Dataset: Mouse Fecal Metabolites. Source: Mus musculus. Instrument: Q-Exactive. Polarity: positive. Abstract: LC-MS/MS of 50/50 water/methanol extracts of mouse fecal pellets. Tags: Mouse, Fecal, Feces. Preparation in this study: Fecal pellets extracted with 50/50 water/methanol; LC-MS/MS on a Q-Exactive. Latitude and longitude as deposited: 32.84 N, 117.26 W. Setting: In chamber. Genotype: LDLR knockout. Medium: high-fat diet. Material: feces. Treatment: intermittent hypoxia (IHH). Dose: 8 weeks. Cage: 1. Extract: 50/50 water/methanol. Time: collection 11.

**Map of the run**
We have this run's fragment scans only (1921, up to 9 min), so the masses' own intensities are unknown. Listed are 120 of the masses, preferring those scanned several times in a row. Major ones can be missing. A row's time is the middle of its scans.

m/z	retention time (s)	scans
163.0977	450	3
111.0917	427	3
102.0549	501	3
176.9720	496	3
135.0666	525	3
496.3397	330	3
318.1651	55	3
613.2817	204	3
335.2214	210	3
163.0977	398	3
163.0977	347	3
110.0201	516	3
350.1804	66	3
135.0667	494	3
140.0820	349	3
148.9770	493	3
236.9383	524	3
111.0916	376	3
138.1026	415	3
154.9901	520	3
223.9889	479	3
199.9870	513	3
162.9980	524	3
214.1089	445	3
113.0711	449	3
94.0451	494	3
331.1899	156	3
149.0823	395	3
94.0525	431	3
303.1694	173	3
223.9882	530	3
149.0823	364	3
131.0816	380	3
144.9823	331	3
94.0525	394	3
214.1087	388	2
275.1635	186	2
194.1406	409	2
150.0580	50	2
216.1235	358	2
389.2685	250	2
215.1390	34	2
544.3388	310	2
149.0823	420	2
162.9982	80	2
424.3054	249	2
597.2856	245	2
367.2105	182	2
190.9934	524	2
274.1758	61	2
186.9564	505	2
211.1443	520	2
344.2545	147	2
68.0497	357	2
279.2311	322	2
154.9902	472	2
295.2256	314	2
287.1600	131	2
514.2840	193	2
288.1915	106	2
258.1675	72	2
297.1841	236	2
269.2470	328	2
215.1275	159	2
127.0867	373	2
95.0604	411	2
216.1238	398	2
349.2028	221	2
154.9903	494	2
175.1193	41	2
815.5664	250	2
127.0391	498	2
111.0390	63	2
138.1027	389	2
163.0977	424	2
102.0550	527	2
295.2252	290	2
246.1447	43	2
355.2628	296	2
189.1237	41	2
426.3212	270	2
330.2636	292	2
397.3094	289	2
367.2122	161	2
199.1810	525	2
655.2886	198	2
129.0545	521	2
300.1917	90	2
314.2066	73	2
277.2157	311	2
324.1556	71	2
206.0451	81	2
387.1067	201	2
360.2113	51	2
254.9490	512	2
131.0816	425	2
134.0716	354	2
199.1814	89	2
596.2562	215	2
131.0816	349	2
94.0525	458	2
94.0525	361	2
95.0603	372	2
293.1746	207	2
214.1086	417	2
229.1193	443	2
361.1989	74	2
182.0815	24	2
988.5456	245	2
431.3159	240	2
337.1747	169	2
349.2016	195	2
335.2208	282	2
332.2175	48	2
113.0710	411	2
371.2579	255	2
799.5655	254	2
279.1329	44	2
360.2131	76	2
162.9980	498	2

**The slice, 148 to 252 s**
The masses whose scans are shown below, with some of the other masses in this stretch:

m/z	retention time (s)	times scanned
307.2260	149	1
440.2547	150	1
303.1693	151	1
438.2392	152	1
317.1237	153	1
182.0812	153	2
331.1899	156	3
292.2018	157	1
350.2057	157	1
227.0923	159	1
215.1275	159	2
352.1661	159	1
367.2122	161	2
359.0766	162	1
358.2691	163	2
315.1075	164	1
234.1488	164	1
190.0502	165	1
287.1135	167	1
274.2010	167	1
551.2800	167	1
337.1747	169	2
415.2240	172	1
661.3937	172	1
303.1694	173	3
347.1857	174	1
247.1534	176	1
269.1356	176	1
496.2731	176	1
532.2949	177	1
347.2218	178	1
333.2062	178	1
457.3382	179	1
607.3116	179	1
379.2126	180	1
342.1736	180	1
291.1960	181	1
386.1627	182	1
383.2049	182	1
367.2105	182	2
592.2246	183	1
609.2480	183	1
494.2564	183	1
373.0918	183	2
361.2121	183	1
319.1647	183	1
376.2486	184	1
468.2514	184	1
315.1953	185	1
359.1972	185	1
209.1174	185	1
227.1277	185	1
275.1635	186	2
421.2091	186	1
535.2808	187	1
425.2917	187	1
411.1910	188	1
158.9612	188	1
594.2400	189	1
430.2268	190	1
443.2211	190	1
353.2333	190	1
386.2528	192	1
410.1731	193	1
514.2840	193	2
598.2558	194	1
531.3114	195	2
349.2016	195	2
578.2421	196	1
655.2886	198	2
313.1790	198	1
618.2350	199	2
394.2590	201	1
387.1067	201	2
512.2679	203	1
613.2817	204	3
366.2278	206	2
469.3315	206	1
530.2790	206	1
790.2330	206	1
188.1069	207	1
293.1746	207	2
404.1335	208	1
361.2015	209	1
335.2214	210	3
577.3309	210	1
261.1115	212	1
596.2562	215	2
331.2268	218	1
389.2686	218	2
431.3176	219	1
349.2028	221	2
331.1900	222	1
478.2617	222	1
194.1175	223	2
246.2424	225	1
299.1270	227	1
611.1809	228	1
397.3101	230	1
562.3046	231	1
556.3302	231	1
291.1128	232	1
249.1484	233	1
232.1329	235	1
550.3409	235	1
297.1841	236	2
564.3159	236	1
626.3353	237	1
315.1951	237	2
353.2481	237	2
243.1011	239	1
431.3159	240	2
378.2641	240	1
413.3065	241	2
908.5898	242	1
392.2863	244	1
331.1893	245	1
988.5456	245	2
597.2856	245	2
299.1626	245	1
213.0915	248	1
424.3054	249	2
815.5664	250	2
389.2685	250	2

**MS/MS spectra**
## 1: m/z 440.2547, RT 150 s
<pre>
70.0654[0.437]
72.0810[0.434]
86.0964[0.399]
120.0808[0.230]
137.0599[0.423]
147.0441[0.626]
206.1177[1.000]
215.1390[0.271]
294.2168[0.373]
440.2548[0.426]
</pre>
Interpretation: Tentative composition C25H34N3O4+. Estimated probability 0.69.
Peak formulas, by exact mass: m/z 440.2548 C25H34N3O4+ (precursor); m/z 294.2168 C16H28N3O2+ loss of C9H6O2; m/z 215.1390 C10H19N2O3+; m/z 206.1177 C12H16NO2+; m/z 147.0441 C9H7O2+; m/z 137.0599 C8H9O2+; m/z 120.0808 C8H10N+; m/z 86.0964 C5H12N+; m/z 72.0810 C4H10N+; m/z 70.0654 C4H8N+

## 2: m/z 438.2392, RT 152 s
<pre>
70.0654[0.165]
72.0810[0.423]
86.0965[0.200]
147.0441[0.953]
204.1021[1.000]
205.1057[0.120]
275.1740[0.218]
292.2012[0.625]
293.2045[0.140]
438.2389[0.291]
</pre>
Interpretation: Formula C25H31N3O4, ion [M+H]+. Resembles Dicoumaroyl Spermidine (O=C(C=Cc1ccc(O)cc1)NCCCCNCCCNC(=O)C=Cc1ccc(O)cc1) but not peak for peak; possibly an isomer. Class: Benzenoids > Benzene and substituted derivatives.
Peak formulas, by exact mass: m/z 438.2389 C25H32N3O4+ (precursor); m/z 292.2012 C16H26N3O2+ loss of C9H6O2; m/z 275.1740 C16H23N2O2+ loss of C9H9NO2; m/z 204.1021 C12H14NO2+; m/z 147.0441 C9H7O2+; m/z 72.0810 C4H10N+

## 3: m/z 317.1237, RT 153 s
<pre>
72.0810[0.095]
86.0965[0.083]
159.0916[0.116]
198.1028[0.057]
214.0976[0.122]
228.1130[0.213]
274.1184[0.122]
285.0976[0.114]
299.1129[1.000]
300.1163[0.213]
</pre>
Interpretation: Ion C15H17N4O4+, likely [M+H]+ of C15H16N4O4; structure open. Estimated probability 0.92. Likely class: Pteridines and derivatives.
Peak formulas, by exact mass: m/z 299.1129 C15H15N4O3+ loss of H2O; m/z 285.0976 C14H13N4O3+ loss of CH4O; m/z 274.1184 C14H16N3O3+ loss of HNCO; m/z 228.1130 C13H14N3O+ loss of C2H3NO3; m/z 214.0976 C12H12N3O+ loss of C3H5NO3; m/z 198.1028 C12H12N3+ loss of C3H5NO4; m/z 159.0916 C10H11N2+ loss of C5H6N2O4; m/z 86.0965 C5H12N+; m/z 72.0810 C4H10N+

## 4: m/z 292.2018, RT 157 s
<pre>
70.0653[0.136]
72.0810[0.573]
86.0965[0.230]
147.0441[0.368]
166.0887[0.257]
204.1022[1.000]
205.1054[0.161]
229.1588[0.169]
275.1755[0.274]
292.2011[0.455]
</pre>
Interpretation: Ion C16H26N3O2+, likely [M+H]+ of C16H25N3O2; structure open. Estimated probability 0.91.
Peak formulas, by exact mass: m/z 292.2011 C16H26N3O2+ (precursor); m/z 275.1755 C16H23N2O2+ loss of NH3; m/z 204.1022 C12H14NO2+ loss of C4H12N2; m/z 147.0441 C9H7O2+ loss of C7H19N3; m/z 86.0965 C5H12N+; m/z 72.0810 C4H10N+; m/z 70.0653 C4H8N+
Candidates for C16H25N3O2 [M+H]+, with the chance of each: NCCCCNCCCNC(=O)C=Cc1ccc(O)cc1 (in silico) 12%; p-Coumaroyl spermidine, NCCCNCCCCNC(=O)C=Cc1ccc(O)cc1 5%; NCCCCNCCCNC(=O)C=Cc1cccc(O)c1 (in silico) 5%; NCCCNCCCCNC(=O)C=Cc1cccc(O)c1 5%; not listed 73%

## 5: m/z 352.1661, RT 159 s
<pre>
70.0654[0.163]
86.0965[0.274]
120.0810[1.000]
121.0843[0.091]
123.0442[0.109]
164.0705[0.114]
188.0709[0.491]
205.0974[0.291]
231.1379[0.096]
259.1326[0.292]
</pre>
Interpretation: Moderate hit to H-phe-trp-oh, c1cccc2c(CC(NC(=O)C(N)Cc3ccccc3)C(=O)O)c[nH]c12; C20H21N3O3 as [M+H]+. The formula is firmer than the structure.
Peak formulas, by exact mass: m/z 205.0974 C11H13N2O2+ loss of C9H9NO; m/z 188.0709 C11H10NO2+ loss of C9H12N2O; m/z 120.0810 C8H10N+; m/z 86.0965 C5H12N+; m/z 70.0654 C4H8N+

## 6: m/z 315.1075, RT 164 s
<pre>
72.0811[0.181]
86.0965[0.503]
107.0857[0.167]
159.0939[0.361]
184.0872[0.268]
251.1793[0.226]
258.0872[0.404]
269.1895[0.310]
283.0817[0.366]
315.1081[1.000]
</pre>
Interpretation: Mass differences fit CH4O to 283.0817. Low-mass fragments fit 107.0857 C8H11+, 86.0965 C5H12N+, 72.0811 C4H10N+. Possible markers: 86.0965 (leucine or isoleucine immonium).

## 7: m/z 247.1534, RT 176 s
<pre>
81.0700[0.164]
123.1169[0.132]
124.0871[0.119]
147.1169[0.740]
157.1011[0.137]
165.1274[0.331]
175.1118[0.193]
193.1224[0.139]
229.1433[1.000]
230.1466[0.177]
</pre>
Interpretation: Ion C12H23O5+, likely [M+H]+ of C12H22O5; structure open. Estimated probability 0.99.
Peak formulas, by exact mass: m/z 229.1433 C12H21O4+ loss of H2O; m/z 193.1224 C12H17O2+ loss of 3 H2O; m/z 175.1118 C12H15O+; m/z 165.1274 C11H17O+; m/z 157.1011 C12H13+; m/z 147.1169 C11H15+; m/z 123.1169 C9H15+ loss of C3H8O5; m/z 81.0700 C6H9+ loss of C6H14O5

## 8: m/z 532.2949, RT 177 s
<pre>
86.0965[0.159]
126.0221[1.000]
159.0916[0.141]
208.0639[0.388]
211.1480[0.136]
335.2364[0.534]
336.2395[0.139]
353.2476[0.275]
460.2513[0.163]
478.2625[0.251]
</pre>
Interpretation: Ion C26H46NO8S+, likely [M+H]+ of C26H45NO8S; structure open. Estimated probability 0.96.
Peak formulas, by exact mass: m/z 478.2625 C26H40NO5S+ loss of 3 H2O; m/z 460.2513 C26H38NO4S+; m/z 353.2476 C24H33O2+; m/z 335.2364 C24H31O+; m/z 211.1480 C16H19+; m/z 208.0639 C7H14NO4S+; m/z 126.0221 C2H8NO3S+; m/z 86.0965 C5H12N+
Candidates for C26H45NO8S [M+H]+, with the chance of each: CC(CCC(=O)NCCS(=O)(=O)O)C1CCC2(O)C3C(O)CC4CC(O)CC(O)C4(C)C3CCC12C 4%; CC(CCC(=O)NCCS(=O)(=O)O)C1CCC2C3C(O)C(O)C4CC(O)CCC4(C)C3CC(O)C12C (in silico) 3%; CC(CCC(=O)NCCS(=O)(=O)O)C1C(O)CC2C3C(O)C(O)C4CC(O)CCC4(C)C3CCC21C (in silico) 3%; not listed 90%

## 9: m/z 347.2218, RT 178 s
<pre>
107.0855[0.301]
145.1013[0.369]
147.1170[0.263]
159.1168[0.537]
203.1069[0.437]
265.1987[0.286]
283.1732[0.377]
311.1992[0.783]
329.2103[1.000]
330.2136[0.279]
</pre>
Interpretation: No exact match. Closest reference: Digitoxigenin, CC12CCC(O)CC1CCC1C2CCC2(C)C(C3=CC(=O)OC3)CCC12O ([M+H]+ 375.2530), shifted by -28.0313 (-C2H4). Ion C21H31O4+, neutral C21H30O4. The formula is firmer than the structure.
Peak formulas, by exact mass: m/z 329.2103 C21H29O3+ loss of H2O; m/z 311.1992 C21H27O2+ loss of 2 H2O; m/z 203.1069 C13H15O2+ loss of C8H16O2; m/z 159.1168 C12H15+ loss of C9H16O4; m/z 147.1170 C11H15+; m/z 145.1013 C11H13+; m/z 107.0855 C8H11+

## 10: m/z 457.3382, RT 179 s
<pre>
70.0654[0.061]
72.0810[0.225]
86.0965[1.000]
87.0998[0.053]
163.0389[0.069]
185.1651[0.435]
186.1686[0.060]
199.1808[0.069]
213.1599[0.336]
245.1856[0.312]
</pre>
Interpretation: Ion C23H45N4O5+, likely [M+H]+ of C23H44N4O5; structure open. Estimated probability 0.99.
Peak formulas, by exact mass: m/z 245.1856 C12H25N2O3+; m/z 213.1599 C11H21N2O2+; m/z 199.1808 C11H23N2O+; m/z 185.1651 C10H21N2O+; m/z 163.0389 C9H7O3+; m/z 86.0965 C5H12N+; m/z 72.0810 C4H10N+; m/z 70.0654 C4H8N+

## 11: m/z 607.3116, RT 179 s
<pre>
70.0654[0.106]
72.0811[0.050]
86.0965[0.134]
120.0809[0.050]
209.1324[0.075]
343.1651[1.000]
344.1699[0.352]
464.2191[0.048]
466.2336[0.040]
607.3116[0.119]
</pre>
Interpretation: Ion C33H43N4O7+, likely [M+H]+ of C33H42N4O7; structure open. Estimated probability 0.97. Likely class: Tetrapyrroles and derivatives.
Peak formulas, by exact mass: m/z 607.3116 C33H43N4O7+ (precursor); m/z 466.2336 C26H32N3O5+ loss of C7H11NO2; m/z 343.1651 C19H23N2O4+; m/z 209.1324 C16H17+; m/z 120.0809 C8H10N+; m/z 86.0965 C5H12N+; m/z 72.0811 C4H10N+; m/z 70.0654 C4H8N+

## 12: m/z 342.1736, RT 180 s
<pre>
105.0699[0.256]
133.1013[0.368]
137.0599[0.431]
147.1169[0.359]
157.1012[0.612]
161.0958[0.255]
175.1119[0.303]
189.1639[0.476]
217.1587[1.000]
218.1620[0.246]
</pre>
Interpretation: Composition C17H28NO4S+; not identified further. Estimated probability 0.97.
Peak formulas, by exact mass: m/z 217.1587 C15H21O+ loss of C2H7NO3S; m/z 189.1639 C14H21+ loss of C3H7NO4S; m/z 175.1119 C12H15O+ loss of C5H13NO3S; m/z 161.0958 C11H13O+ loss of C6H15NO3S; m/z 157.1012 C12H13+; m/z 147.1169 C11H15+ loss of C6H13NO4S; m/z 137.0599 C8H9O2+; m/z 133.1013 C10H13+; m/z 105.0699 C8H9+

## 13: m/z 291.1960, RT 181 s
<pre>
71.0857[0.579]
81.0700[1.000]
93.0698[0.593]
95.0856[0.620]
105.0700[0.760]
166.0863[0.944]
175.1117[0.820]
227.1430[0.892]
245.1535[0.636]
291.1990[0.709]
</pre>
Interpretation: Composition C18H27O3+; not identified further. Estimated probability 1.00.
Peak formulas, by exact mass: m/z 291.1990 C18H27O3+ (precursor); m/z 245.1535 C16H21O2+ loss of C2H6O; m/z 227.1430 C16H19O+; m/z 175.1117 C12H15O+ loss of C6H12O2; m/z 105.0700 C8H9+ loss of C10H18O3; m/z 95.0856 C7H11+ loss of C11H16O3; m/z 93.0698 C7H9+ loss of C11H18O3; m/z 81.0700 C6H9+; m/z 71.0857 C5H11+

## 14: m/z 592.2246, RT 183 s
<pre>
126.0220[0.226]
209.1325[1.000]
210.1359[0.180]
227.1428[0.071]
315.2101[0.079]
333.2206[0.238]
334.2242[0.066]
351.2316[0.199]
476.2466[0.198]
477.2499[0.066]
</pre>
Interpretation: Composition C26H42NO10S2+; not identified further. Estimated probability 0.90. Likely class: Steroids and steroid derivatives.
Peak formulas, by exact mass: m/z 351.2316 C24H31O2+; m/z 333.2206 C24H29O+; m/z 315.2101 C24H27+; m/z 227.1428 C16H19O+; m/z 209.1325 C16H17+; m/z 126.0220 C2H8NO3S+

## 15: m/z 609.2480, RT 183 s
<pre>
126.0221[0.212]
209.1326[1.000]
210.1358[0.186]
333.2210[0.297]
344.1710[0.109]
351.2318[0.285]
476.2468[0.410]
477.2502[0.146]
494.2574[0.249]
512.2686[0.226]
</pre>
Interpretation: Ion C26H45N2O10S2+, likely [M+NH4]+ of C26H41NO10S2; structure open. Estimated probability 0.94. Likely class: Steroids and steroid derivatives.
Peak formulas, by exact mass: m/z 512.2686 C26H42NO7S+ loss of H3NO3S; m/z 494.2574 C23H44NO6S2+ loss of C3HNO4; m/z 126.0221 C2H8NO3S+

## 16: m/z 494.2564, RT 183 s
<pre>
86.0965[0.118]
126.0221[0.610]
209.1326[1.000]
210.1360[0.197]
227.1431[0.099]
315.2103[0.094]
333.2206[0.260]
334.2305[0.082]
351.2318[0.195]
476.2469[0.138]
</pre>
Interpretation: Composition C26H40NO6S+; not identified further. Estimated probability 0.97.
Peak formulas, by exact mass: m/z 476.2469 C26H38NO5S+ loss of H2O; m/z 351.2318 C24H31O2+; m/z 333.2206 C24H29O+; m/z 315.2103 C24H27+; m/z 227.1431 C16H19O+; m/z 209.1326 C16H17+; m/z 126.0221 C2H8NO3S+; m/z 86.0965 C5H12N+

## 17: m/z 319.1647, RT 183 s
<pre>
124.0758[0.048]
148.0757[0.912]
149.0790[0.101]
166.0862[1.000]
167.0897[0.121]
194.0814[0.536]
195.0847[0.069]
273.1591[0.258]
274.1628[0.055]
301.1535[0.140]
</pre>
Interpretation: Ion C17H23N2O4+, likely [M+H]+ of C17H22N2O4; structure open. Estimated probability 0.96.
Peak formulas, by exact mass: m/z 301.1535 C17H21N2O3+ loss of H2O; m/z 273.1591 C16H21N2O2+ loss of CH2O2; m/z 194.0814 C10H12NO3+ loss of C7H11NO; m/z 166.0862 C9H12NO2+ loss of C8H11NO2; m/z 148.0757 C9H10NO+ loss of C8H13NO3; m/z 124.0758 C7H10NO+ loss of C10H13NO3

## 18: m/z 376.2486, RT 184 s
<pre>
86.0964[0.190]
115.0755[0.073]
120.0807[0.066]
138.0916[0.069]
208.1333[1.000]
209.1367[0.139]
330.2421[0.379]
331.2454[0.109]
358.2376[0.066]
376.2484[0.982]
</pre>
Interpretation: Ion C22H34NO4+, likely [M+H]+ of C22H33NO4; structure open. Estimated probability 0.90.
Peak formulas, by exact mass: m/z 376.2484 C22H34NO4+ (precursor); m/z 358.2376 C22H32NO3+ loss of H2O; m/z 330.2421 C21H32NO2+ loss of CH2O2; m/z 208.1333 C12H18NO2+ loss of C10H16O2; m/z 138.0916 C8H12NO+; m/z 120.0807 C8H10N+; m/z 115.0755 C6H11O2+; m/z 86.0964 C5H12N+
Candidates for C22H33NO4 [M+H]+, with the chance of each: CC1(C(=O)O)CCCC2(C)C1CCC1(C)C3=C(CCC12)CN(CCO)C3=O (in silico) 12%; CC1(C(=O)O)CCCC2(C)C1CCC1(C)C3=C(CCC12)C(=O)N(CCO)C3 (in silico) 3%; not listed 85%

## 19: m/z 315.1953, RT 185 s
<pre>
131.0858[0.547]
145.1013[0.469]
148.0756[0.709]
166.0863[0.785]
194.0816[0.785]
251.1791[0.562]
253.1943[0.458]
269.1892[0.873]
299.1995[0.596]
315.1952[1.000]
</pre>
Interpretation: Composition C20H27O3+; not identified further. Estimated probability 0.99.
Peak formulas, by exact mass: m/z 315.1952 C20H27O3+ (precursor); m/z 269.1892 C19H25O+ loss of CH2O2; m/z 253.1943 C19H25+ loss of CH2O3; m/z 251.1791 C19H23+ loss of CH2O2 + H2O; m/z 145.1013 C11H13+ loss of C9H14O3; m/z 131.0858 C10H11+ loss of C10H16O3
Candidates, with the chance of each: CC(C)c1ccc2c(c1)C(OO)CC1C(C)(C(=O)O)CCCC21C as [M+H-H2O]+ 6%; 12-Oxograndiflorenic acid, C=C1CC23CCC4C(C)(C(=O)O)CCCC4(C)C2=CC(=O)C1C3 as [M+H]+ 5%; Geopyxin B, C=C1C(=O)C23CC1CCC2C1(C)CCCC(C)(C(=O)O)C1CC3O as [M+H-H2O]+ 4%; not listed 85%

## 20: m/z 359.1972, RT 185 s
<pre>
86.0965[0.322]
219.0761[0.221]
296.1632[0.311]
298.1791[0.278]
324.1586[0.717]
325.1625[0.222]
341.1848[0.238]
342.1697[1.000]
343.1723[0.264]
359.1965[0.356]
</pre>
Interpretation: Ion C20H27N2O4+, likely [M+H]+ of C20H26N2O4; structure open. Estimated probability 0.82.
Peak formulas, by exact mass: m/z 359.1965 C20H27N2O4+ (precursor); m/z 342.1697 C20H24NO4+ loss of NH3; m/z 341.1848 C20H25N2O3+ loss of H2O; m/z 324.1586 C20H22NO3+ loss of H2O + NH3; m/z 298.1791 C19H24NO2+ loss of CH3NO2; m/z 296.1632 C19H22NO2+ loss of CH5NO2; m/z 219.0761 C11H11N2O3+ loss of C9H16O; m/z 86.0965 C5H12N+

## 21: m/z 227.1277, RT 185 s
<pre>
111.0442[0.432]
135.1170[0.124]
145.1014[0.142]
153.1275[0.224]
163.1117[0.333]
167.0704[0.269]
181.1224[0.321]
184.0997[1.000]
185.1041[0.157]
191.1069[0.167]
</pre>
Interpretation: Composition C12H19O4+; not identified further. May be an in-source fragment. Estimated probability 1.00.
Peak formulas, by exact mass: m/z 191.1069 C12H15O2+ loss of 2 H2O; m/z 181.1224 C11H17O2+ loss of CH2O2; m/z 167.0704 C9H11O3+ loss of C3H8O; m/z 163.1117 C11H15O+ loss of CH2O2 + H2O; m/z 153.1275 C10H17O+ loss of C2H2O3; m/z 145.1014 C11H13+; m/z 135.1170 C10H15+ loss of C2H4O4; m/z 111.0442 C6H7O2+ loss of C6H12O2

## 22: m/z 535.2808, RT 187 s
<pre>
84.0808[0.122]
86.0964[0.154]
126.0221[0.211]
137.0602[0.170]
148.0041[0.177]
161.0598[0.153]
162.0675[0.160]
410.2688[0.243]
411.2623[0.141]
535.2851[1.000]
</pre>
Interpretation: Low-mass fragments fit 86.0964 C5H12N+, 84.0808 C5H10N+. Possible markers: 86.0964 (leucine or isoleucine immonium), 84.0808 (lysine or pipecolate immonium).

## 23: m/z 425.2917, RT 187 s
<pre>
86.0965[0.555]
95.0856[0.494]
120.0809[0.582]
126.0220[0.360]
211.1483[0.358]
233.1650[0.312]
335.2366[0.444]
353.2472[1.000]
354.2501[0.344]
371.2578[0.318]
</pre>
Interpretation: Low-mass fragments fit 120.0809 C8H10N+, 95.0856 C7H11+, 86.0965 C5H12N+. Possible markers: 120.0809 (phenylalanine immonium), 86.0965 (leucine or isoleucine immonium).

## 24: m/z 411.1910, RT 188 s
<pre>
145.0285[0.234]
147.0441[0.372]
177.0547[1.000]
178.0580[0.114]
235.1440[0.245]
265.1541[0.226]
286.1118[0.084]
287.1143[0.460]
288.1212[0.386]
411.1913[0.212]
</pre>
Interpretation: Tentative composition C23H27N2O5+. Estimated probability 0.54.
Peak formulas, by exact mass: m/z 411.1913 C23H27N2O5+ (precursor); m/z 288.1212 C16H18NO4+ loss of C7H9NO; m/z 287.1143 C16H17NO4+•; m/z 265.1541 C14H21N2O3+ loss of C9H6O2; m/z 235.1440 C13H19N2O2+ loss of C10H8O3; m/z 177.0547 C10H9O3+; m/z 147.0441 C9H7O2+; m/z 145.0285 C9H5O2+
Candidates for C23H26N2O5 [M+H]+, with the chance of each: Coumaroyl feruloylputrescine, COc1cc(C=CC(=O)N(CCCCN)C(=O)C=Cc2ccc(O)cc2)ccc1O 26%; COc1cc(C=CC(=O)NCCCCNC(=O)C=Cc2ccc(O)cc2)ccc1O 17%; not listed 57%

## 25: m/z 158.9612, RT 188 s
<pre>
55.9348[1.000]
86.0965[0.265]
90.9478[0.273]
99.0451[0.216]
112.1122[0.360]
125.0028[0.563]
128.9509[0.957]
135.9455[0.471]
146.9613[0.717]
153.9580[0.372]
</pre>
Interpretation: Likely inorganic or metal-containing ion. Estimated probability 0.80.

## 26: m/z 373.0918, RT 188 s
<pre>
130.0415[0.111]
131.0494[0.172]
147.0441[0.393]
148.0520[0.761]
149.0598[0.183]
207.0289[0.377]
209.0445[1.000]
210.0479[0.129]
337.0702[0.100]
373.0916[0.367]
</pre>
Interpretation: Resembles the [M+H]+ spectrum of Cleomiscosin A (COc1cc(C2Oc3c(OC)cc4ccc(=O)oc4c3OC2CO)ccc1O, m/z 387.1074); the precursor differs by -CH2. That gives C19H16O8 ([M+H]+). Treat the relationship as a lead only.
Peak formulas, by exact mass: m/z 373.0916 C19H17O8+ (precursor); m/z 337.0702 C19H13O6+ loss of 2 H2O; m/z 209.0445 C10H9O5+ loss of C9H8O3; m/z 207.0289 C10H7O5+ loss of C9H10O3; m/z 149.0598 C9H9O2+; m/z 148.0520 C9H8O2+•; m/z 147.0441 C9H7O2+; m/z 131.0494 C9H7O+; m/z 130.0415 C9H6O+•

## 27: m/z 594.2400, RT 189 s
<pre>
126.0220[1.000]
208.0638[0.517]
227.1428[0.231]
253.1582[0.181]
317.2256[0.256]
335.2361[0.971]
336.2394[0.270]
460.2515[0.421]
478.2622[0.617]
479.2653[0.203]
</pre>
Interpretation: Ion C26H44NO10S2+, likely [M+H]+ of C26H43NO10S2; structure open. Estimated probability 0.75. Likely class: Steroids and steroid derivatives.
Peak formulas, by exact mass: m/z 460.2515 C22H38NO9+ loss of C4H6OS2; m/z 335.2361 C24H31O+; m/z 317.2256 C24H29+; m/z 253.1582 C18H21O+; m/z 227.1428 C16H19O+; m/z 208.0638 C7H14NO4S+; m/z 126.0220 C2H8NO3S+

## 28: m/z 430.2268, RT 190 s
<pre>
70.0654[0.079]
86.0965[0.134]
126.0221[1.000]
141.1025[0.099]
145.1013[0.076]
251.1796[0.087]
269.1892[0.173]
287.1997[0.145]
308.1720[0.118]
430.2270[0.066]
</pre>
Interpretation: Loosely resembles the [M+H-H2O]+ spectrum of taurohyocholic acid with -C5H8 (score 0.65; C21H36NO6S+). Low-mass fragments fit 145.1013 C11H13+, 86.0965 C5H12N+, 70.0654 C4H8N+.

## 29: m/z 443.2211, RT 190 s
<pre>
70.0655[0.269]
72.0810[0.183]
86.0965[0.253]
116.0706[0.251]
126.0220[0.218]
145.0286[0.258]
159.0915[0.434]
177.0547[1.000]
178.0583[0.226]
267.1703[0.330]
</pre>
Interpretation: Tentative composition C24H31N2O6+. A better scan would help confirm this. Estimated probability 0.65.
Peak formulas, by exact mass: m/z 267.1703 C14H23N2O3+ loss of C10H8O3; m/z 177.0547 C10H9O3+; m/z 159.0915 C10H11N2+; m/z 145.0286 C9H5O2+; m/z 116.0706 C5H10NO2+; m/z 86.0965 C5H12N+; m/z 72.0810 C4H10N+; m/z 70.0655 C4H8N+

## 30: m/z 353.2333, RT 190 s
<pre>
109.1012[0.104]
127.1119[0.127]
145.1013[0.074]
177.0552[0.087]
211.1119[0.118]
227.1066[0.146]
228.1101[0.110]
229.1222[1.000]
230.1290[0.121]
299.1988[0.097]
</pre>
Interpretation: Composition C20H33O5+; not identified further. A better scan would help confirm this. Much of the strong signal is not assigned to this ion.

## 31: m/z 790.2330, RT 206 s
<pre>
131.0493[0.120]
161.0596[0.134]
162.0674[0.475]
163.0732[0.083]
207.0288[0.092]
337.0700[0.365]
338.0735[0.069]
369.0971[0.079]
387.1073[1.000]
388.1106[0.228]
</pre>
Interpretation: Likely Cleomiscosin A, COc1cc(C2Oc3c(OC)cc4ccc(=O)oc4c3OC2CO)ccc1O or a close isomer (C20H18O8, [2M+NH4]+). Estimated probability 0.84. Likely class: Coumarinolignans. Another ion of the same compound would help confirm this.
Peak formulas, by exact mass: m/z 387.1073 C20H19O8+; m/z 369.0971 C20H17O7+; m/z 337.0700 C19H13O6+; m/z 207.0288 C10H7O5+; m/z 162.0674 C10H10O2+•; m/z 161.0596 C10H9O2+; m/z 131.0493 C9H7O+

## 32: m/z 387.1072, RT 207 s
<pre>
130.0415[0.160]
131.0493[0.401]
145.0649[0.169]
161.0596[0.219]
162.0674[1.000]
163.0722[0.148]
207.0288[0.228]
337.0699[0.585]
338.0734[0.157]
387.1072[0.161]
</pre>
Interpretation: Comes out with scan 31, and together they fit one molecule, C20H18O8, as [2M+NH4]+ there and [M+H]+ here. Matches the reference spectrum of Cleomiscosin A. Formula C20H18O8, ion [M+H]+, structure COc1cc(C2Oc3c(OC)cc4ccc(=O)oc4c3OC2CO)ccc1O. Belongs to Lignans, neolignans and related compounds > Coumarinolignans.
Peak formulas, by exact mass: m/z 387.1072 C20H19O8+ (precursor); m/z 337.0699 C19H13O6+; m/z 207.0288 C10H7O5+ loss of C10H12O3; m/z 162.0674 C10H10O2+•; m/z 161.0596 C10H9O2+; m/z 145.0649 C10H9O+; m/z 131.0493 C9H7O+; m/z 130.0415 C9H6O+•

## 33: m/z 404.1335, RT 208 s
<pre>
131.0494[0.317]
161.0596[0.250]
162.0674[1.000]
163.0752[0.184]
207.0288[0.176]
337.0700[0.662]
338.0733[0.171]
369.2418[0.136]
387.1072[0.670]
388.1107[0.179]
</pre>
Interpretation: Appears at about the same time as scan 31, and together they fit one molecule, C20H18O8, as [2M+NH4]+ there and [M+NH4]+ here. Likely Cleomiscosin A, COc1cc(C2Oc3c(OC)cc4ccc(=O)oc4c3OC2CO)ccc1O or a close isomer (C20H18O8, [M+NH4]+). Estimated probability 0.89. Likely class: Coumarinolignans.
Peak formulas, by exact mass: m/z 387.1072 C20H19O8+ loss of NH3; m/z 337.0700 C19H13O6+; m/z 207.0288 C10H7O5+ loss of C10H15NO3; m/z 163.0752 C10H11O2+; m/z 162.0674 C10H10O2+•; m/z 161.0596 C10H9O2+; m/z 131.0494 C9H7O+
Candidates for C20H18O8 [M+NH4]+, with the chance of each: Cleomiscosin A, COc1cc(C2Oc3c(OC)cc4ccc(=O)oc4c3OC2CO)ccc1O 36%; Cleomiscosin B, COc1cc(C2Oc3c(c(OC)cc4ccc(=O)oc34)OC2CO)ccc1O 19%; COc1ccc(C2Oc3c(OC)cc4ccc(=O)oc4c3OC2CO)cc1O 5%; not listed 40%

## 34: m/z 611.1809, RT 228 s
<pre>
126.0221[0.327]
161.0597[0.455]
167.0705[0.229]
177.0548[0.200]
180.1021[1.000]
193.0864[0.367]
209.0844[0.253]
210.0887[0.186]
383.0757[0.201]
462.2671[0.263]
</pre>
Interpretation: No annotation.

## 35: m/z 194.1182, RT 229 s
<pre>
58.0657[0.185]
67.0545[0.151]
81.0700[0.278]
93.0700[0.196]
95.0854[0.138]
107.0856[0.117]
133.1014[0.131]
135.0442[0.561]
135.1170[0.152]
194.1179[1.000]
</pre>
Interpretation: Composition C11H16NO2+; not identified further. Estimated probability 1.00.
Peak formulas, by exact mass: m/z 194.1179 C11H16NO2+ (precursor); m/z 135.1170 C10H15+ loss of CHNO2; m/z 135.0442 C8H7O2+ loss of C3H9N; m/z 133.1014 C10H13+ loss of CH3NO2; m/z 107.0856 C8H11+ loss of C3H5NO2; m/z 95.0854 C7H11+ loss of C4H5NO2; m/z 93.0700 C7H9+ loss of C4H7NO2; m/z 81.0700 C6H9+ loss of C5H7NO2; m/z 67.0545 C5H7+ loss of C6H9NO2; m/z 58.0657 C3H8N+ loss of C8H8O2

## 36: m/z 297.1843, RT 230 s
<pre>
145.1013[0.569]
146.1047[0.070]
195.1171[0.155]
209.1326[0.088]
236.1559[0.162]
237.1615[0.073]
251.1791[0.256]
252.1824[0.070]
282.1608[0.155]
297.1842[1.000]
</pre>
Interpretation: Composition C20H25O2+; not identified further. Estimated probability 1.00. Likely class: Prenol lipids.
Peak formulas, by exact mass: m/z 297.1842 C20H25O2+ (precursor); m/z 282.1608 C19H22O2+•; m/z 251.1791 C19H23+ loss of CH2O2; m/z 236.1559 C18H20+•; m/z 209.1326 C16H17+ loss of C4H8O2; m/z 195.1171 C15H15+ loss of C5H10O2; m/z 145.1013 C11H13+ loss of C9H12O2

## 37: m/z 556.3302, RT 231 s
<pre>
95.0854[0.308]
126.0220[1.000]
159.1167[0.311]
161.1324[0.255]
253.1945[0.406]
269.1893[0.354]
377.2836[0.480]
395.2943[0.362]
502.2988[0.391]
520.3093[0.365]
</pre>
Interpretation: Ion C29H50NO7S+, likely [M+H]+ of C29H49NO7S; structure open. Estimated probability 0.85. Likely class: Steroids and steroid derivatives.
Peak formulas, by exact mass: m/z 520.3093 C29H46NO5S+ loss of 2 H2O; m/z 502.2988 C29H44NO4S+ loss of 3 H2O; m/z 395.2943 C27H39O2+; m/z 377.2836 C27H37O+; m/z 269.1893 C19H25O+; m/z 253.1945 C19H25+; m/z 161.1324 C12H17+; m/z 159.1167 C12H15+; m/z 126.0220 C2H8NO3S+; m/z 95.0854 C7H11+

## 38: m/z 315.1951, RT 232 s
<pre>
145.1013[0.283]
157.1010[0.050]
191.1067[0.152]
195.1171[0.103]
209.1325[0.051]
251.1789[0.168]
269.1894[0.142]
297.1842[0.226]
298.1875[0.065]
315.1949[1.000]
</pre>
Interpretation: Composition C20H27O3+; not identified further. Estimated probability 1.00. Likely class: Prenol lipids.
Peak formulas, by exact mass: m/z 315.1949 C20H27O3+ (precursor); m/z 297.1842 C20H25O2+ loss of H2O; m/z 269.1894 C19H25O+ loss of CH2O2; m/z 251.1789 C19H23+ loss of CH2O2 + H2O; m/z 209.1325 C16H17+ loss of C4H10O3; m/z 195.1171 C15H15+ loss of C5H12O3; m/z 191.1067 C12H15O2+ loss of C8H12O; m/z 157.1010 C12H13+ loss of C8H14O3; m/z 145.1013 C11H13+ loss of C9H14O3

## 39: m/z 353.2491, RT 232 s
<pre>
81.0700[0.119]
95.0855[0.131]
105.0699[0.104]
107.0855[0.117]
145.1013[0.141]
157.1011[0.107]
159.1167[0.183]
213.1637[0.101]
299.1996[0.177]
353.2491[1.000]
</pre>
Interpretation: Tentative composition C24H33O2+. Estimated probability 0.81.
Peak formulas, by exact mass: m/z 353.2491 C24H33O2+ (precursor); m/z 299.1996 C20H27O2+ loss of C4H6; m/z 213.1637 C16H21+ loss of C8H12O2; m/z 159.1167 C12H15+ loss of C12H18O2; m/z 157.1011 C12H13+ loss of C12H20O2; m/z 145.1013 C11H13+; m/z 107.0855 C8H11+; m/z 105.0699 C8H9+; m/z 95.0855 C7H11+; m/z 81.0700 C6H9+

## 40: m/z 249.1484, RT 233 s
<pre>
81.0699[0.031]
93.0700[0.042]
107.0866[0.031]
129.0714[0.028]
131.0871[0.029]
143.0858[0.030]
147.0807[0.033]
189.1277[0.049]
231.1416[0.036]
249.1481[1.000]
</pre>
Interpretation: Ion C15H21O3+, likely [M+H]+ of C15H20O3; structure open. Estimated probability 0.85.
Peak formulas, by exact mass: m/z 249.1481 C15H21O3+ (precursor); m/z 189.1277 C13H17O+ loss of C2H4O2; m/z 147.0807 C10H11O+ loss of C5H10O2; m/z 143.0858 C11H11+ loss of C4H10O3; m/z 107.0866 C8H11+ loss of C7H10O3; m/z 93.0700 C7H9+ loss of C8H12O3; m/z 81.0699 C6H9+ loss of C9H12O3
Candidates for C15H20O3 [M+H]+, with the chance of each: parthenolide, C=C1C(=O)OC2C1CCC(C)=CCCC1(C)OC21 15%; CCCCCC(=O)C=CC1=CCC2OC(=O)CC12 4%; not listed 81%

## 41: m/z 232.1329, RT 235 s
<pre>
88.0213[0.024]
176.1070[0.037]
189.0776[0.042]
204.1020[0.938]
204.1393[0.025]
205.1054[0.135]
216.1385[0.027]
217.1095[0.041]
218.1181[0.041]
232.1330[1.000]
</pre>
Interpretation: Composition C14H18NO2+; not identified further. Estimated probability 0.99.
Peak formulas, by exact mass: m/z 232.1330 C14H18NO2+ (precursor); m/z 218.1181 C13H16NO2+ loss of CH2; m/z 204.1020 C12H14NO2+ loss of C2H4

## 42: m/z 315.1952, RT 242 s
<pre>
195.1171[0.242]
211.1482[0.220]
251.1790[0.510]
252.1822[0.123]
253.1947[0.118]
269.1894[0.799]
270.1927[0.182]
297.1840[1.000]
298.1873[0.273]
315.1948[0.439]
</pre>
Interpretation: Composition C20H27O3+; not identified further. Estimated probability 1.00. Likely class: Prenol lipids.
Peak formulas, by exact mass: m/z 315.1948 C20H27O3+ (precursor); m/z 297.1840 C20H25O2+ loss of H2O; m/z 269.1894 C19H25O+ loss of CH2O2; m/z 253.1947 C19H25+ loss of CH2O3; m/z 251.1790 C19H23+ loss of CH2O2 + H2O; m/z 211.1482 C16H19+ loss of C4H8O3; m/z 195.1171 C15H15+ loss of C5H12O3

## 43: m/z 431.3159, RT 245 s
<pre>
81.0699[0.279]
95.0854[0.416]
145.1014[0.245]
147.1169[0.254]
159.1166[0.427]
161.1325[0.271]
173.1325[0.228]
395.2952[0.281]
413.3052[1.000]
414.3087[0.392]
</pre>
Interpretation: Composition C27H43O4+; not identified further. Estimated probability 1.00. Likely class: Steroids and steroid derivatives.
Peak formulas, by exact mass: m/z 413.3052 C27H41O3+ loss of H2O; m/z 395.2952 C27H39O2+ loss of 2 H2O; m/z 173.1325 C13H17+; m/z 161.1325 C12H17+; m/z 159.1166 C12H15+; m/z 147.1169 C11H15+; m/z 145.1014 C11H13+; m/z 95.0854 C7H11+; m/z 81.0699 C6H9+

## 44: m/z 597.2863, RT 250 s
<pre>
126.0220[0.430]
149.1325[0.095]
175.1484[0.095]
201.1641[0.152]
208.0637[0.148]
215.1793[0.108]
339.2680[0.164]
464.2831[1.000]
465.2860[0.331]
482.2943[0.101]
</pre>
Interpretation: [M+NH4]+ of C26H45NO9S2: Taurochenodeoxycholic acid 3-sulfate, CC(CCC(=O)NCCS(=O)(=O)O)C1CCC2C3C(O)CC4CC(OS(=O)(=O)O)CCC4(C)C3CCC12C, or an isomer much like it. Estimated probability 0.91. Likely class: Steroids and steroid derivatives.
Peak formulas, by exact mass: m/z 482.2943 C23H48NO5S2+ loss of C3HNO4; m/z 339.2680 C24H35O+; m/z 215.1793 C16H23+; m/z 208.0637 C7H14NO4S+; m/z 201.1641 C15H21+; m/z 175.1484 C13H19+; m/z 149.1325 C11H17+; m/z 126.0220 C2H8NO3S+
Candidates for C26H45NO9S2 [M+NH4]+, with the chance of each: Taurochenodeoxycholic acid 3-sulfate, CC(CCC(=O)NCCS(=O)(=O)O)C1CCC2C3C(O)CC4CC(OS(=O)(=O)O)CCC4(C)C3CCC12C 38%; Taurochenodeoxycholic acid 7-sulfate, CC(CCC(=O)NCCS(=O)(=O)O)C1CCC2C3C(OS(=O)(=O)O)CC4CC(O)CCC4(C)C3CCC12C 12%; taurodeoxycholic acid 3-sulfate, CC(CCC(=O)NCCS(=O)(=O)O)C1CCC2C3CCC4CC(OS(=O)(=O)O)CCC4(C)C3CC(O)C12C 9%; not listed 41%

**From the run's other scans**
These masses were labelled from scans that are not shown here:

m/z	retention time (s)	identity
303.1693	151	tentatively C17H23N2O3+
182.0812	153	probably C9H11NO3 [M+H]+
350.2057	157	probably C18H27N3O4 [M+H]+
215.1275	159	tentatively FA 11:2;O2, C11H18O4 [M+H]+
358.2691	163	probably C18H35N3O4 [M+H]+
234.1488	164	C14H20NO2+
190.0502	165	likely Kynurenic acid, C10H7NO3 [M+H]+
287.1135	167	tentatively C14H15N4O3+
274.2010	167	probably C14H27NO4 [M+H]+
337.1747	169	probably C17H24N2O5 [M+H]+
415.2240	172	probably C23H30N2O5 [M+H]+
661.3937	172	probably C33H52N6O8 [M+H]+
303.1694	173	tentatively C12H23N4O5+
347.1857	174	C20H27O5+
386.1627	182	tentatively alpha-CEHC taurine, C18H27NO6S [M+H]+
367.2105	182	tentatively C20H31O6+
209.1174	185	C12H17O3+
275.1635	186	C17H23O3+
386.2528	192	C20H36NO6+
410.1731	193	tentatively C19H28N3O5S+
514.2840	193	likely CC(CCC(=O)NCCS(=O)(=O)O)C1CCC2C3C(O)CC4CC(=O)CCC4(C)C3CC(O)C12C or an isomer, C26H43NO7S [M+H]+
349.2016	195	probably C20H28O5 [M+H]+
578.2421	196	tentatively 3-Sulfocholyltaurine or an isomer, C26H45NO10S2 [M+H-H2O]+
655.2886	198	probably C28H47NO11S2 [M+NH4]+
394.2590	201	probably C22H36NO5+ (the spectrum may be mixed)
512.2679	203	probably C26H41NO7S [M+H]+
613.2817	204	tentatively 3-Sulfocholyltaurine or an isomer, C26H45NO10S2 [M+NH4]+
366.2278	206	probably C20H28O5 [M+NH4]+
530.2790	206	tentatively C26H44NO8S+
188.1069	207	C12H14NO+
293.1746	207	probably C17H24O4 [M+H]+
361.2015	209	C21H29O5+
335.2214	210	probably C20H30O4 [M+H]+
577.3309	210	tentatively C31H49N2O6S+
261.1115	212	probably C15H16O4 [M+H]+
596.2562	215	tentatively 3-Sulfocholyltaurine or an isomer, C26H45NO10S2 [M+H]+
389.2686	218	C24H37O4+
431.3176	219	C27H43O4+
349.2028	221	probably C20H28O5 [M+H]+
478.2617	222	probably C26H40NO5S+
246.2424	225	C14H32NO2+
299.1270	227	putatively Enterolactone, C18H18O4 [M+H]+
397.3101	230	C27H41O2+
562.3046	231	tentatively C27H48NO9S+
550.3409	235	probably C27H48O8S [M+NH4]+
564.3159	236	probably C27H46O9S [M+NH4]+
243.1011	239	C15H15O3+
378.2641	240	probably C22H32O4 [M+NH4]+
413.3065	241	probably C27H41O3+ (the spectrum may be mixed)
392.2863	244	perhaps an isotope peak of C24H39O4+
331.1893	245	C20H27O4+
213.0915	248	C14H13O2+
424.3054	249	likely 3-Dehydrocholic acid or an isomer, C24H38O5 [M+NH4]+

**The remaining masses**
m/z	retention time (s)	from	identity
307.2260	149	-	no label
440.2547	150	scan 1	tentatively C25H34N3O4+
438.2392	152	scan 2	tentatively Dicoumaroyl Spermidine or an isomer, C25H31N3O4 [M+H]+
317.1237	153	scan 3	probably C15H16N4O4 [M+H]+
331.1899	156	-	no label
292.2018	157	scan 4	probably C16H25N3O2 [M+H]+
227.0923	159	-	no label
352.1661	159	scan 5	tentatively H-phe-trp-oh or an isomer, C20H21N3O3 [M+H]+
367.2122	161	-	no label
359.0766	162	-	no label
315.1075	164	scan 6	no label
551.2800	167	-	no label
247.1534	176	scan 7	probably C12H22O5 [M+H]+
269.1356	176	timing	probably [M+Na]+ of the molecule that gives 247.1534 (C12H22O5)
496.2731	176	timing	probably [M+H-2H2O]+ of the molecule that gives 532.2949 (C26H45NO8S)
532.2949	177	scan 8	probably C26H45NO8S [M+H]+
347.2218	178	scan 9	probably C21H30O4 [M+H]+
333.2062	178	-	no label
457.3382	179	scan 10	probably C23H44N4O5 [M+H]+
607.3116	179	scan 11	probably C33H42N4O7 [M+H]+
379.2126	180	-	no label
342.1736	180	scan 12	C17H28NO4S+
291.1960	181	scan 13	C18H27O3+
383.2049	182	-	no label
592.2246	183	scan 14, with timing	probably [M+H]+ of the molecule that gives 609.2480 (C26H41NO10S2)
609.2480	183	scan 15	probably C26H41NO10S2 [M+NH4]+
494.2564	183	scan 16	C26H40NO6S+
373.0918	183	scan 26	probably C19H16O8 [M+H]+
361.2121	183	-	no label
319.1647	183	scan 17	probably C17H22N2O4 [M+H]+
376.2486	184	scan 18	probably C22H33NO4 [M+H]+
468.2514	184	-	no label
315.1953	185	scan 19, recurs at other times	C20H27O3+ (perhaps background, or a peak's tail)
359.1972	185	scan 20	probably C20H26N2O4 [M+H]+
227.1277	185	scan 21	C12H19O4+
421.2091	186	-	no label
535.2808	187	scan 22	no label
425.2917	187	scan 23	no label
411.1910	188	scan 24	tentatively C23H27N2O5+
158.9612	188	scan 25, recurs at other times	probably an inorganic or metal-containing ion (perhaps background, or a peak's tail)
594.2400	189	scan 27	probably C26H43NO10S2 [M+H]+
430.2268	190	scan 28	no label
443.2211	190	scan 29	tentatively C24H31N2O6+
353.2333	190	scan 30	probably C20H33O5+ (the spectrum may be mixed)
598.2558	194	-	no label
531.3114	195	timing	probably [M+NH4]+ of the molecule that gives 514.2840 (C26H43NO7S)
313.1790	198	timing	probably [M+H-2H2O]+ of the molecule that gives 349.2016 (C20H28O5)
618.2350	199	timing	probably [M+Na]+ of the molecule that gives 613.2817 (tentatively 3-Sulfocholyltaurine or an isomer)
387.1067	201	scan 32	putatively Cleomiscosin A, C20H18O8 [M+H]+
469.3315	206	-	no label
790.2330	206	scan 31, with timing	probably [2M+NH4]+ of the molecule that gives 387.1067 (putatively Cleomiscosin A)
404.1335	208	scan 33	likely Cleomiscosin A or an isomer, C20H18O8 [M+NH4]+
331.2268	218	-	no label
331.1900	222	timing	probably [M+H-H2O]+ of the molecule that gives 349.2028 (C20H28O5)
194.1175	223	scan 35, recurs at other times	C11H16NO2+ (perhaps background, or a peak's tail)
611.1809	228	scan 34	no label
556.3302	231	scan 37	probably C29H49NO7S [M+H]+
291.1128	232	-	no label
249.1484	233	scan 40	probably C15H20O3 [M+H]+
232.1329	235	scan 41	C14H18NO2+
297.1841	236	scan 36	C20H25O2+
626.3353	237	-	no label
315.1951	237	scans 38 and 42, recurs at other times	C20H27O3+ (perhaps background, or a peak's tail)
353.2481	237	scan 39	tentatively C24H33O2+
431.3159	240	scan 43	C27H43O4+
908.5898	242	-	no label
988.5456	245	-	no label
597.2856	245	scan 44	Taurochenodeoxycholic acid 3-sulfate or an isomer, C26H45NO9S2 [M+NH4]+
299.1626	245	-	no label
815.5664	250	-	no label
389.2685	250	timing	probably [M+H-H2O]+ of the molecule that gives 424.3054 (likely 3-Dehydrocholic acid or an isomer)

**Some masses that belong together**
- At 176 s, 2 masses probably come from one molecule, C12H22O5: 247.1534 [M+H]+ and 269.1356 [M+Na]+.
- At 177 s, 2 masses probably come from one molecule, C26H45NO8S: 532.2949 [M+H]+ and 496.2731 [M+H-2H2O]+.
- At 183 s, 2 masses probably come from one molecule, C26H41NO10S2: 609.2480 [M+NH4]+ and 592.2246 [M+H]+.
- At 193 s, 2 masses probably come from one molecule, likely CC(CCC(=O)NCCS(=O)(=O)O)C1CCC2C3C(O)CC4CC(=O)CCC4(C)C3CC(O)C12C or an isomer (C26H43NO7S): 514.2840 [M+H]+ and 531.3114 [M+NH4]+.
- At 195 s, 2 masses probably come from one molecule, C20H28O5: 349.2016 [M+H]+ and 313.1790 [M+H-2H2O]+.
- At 201 s, 2 masses probably come from one molecule, putatively Cleomiscosin A (C20H18O8): 387.1067 [M+H]+ and 790.2330 [2M+NH4]+.
- At 204 s, 2 masses probably come from one molecule, tentatively 3-Sulfocholyltaurine or an isomer (C26H45NO10S2): 613.2817 [M+NH4]+ and 618.2350 [M+Na]+.
- At 221 s, 2 masses probably come from one molecule, C20H28O5: 349.2028 [M+H]+ and 331.1900 [M+H-H2O]+.
- At 249 s, 2 masses probably come from one molecule, likely 3-Dehydrocholic acid or an isomer (C24H38O5): 424.3054 [M+NH4]+ and 389.2685 [M+H-H2O]+.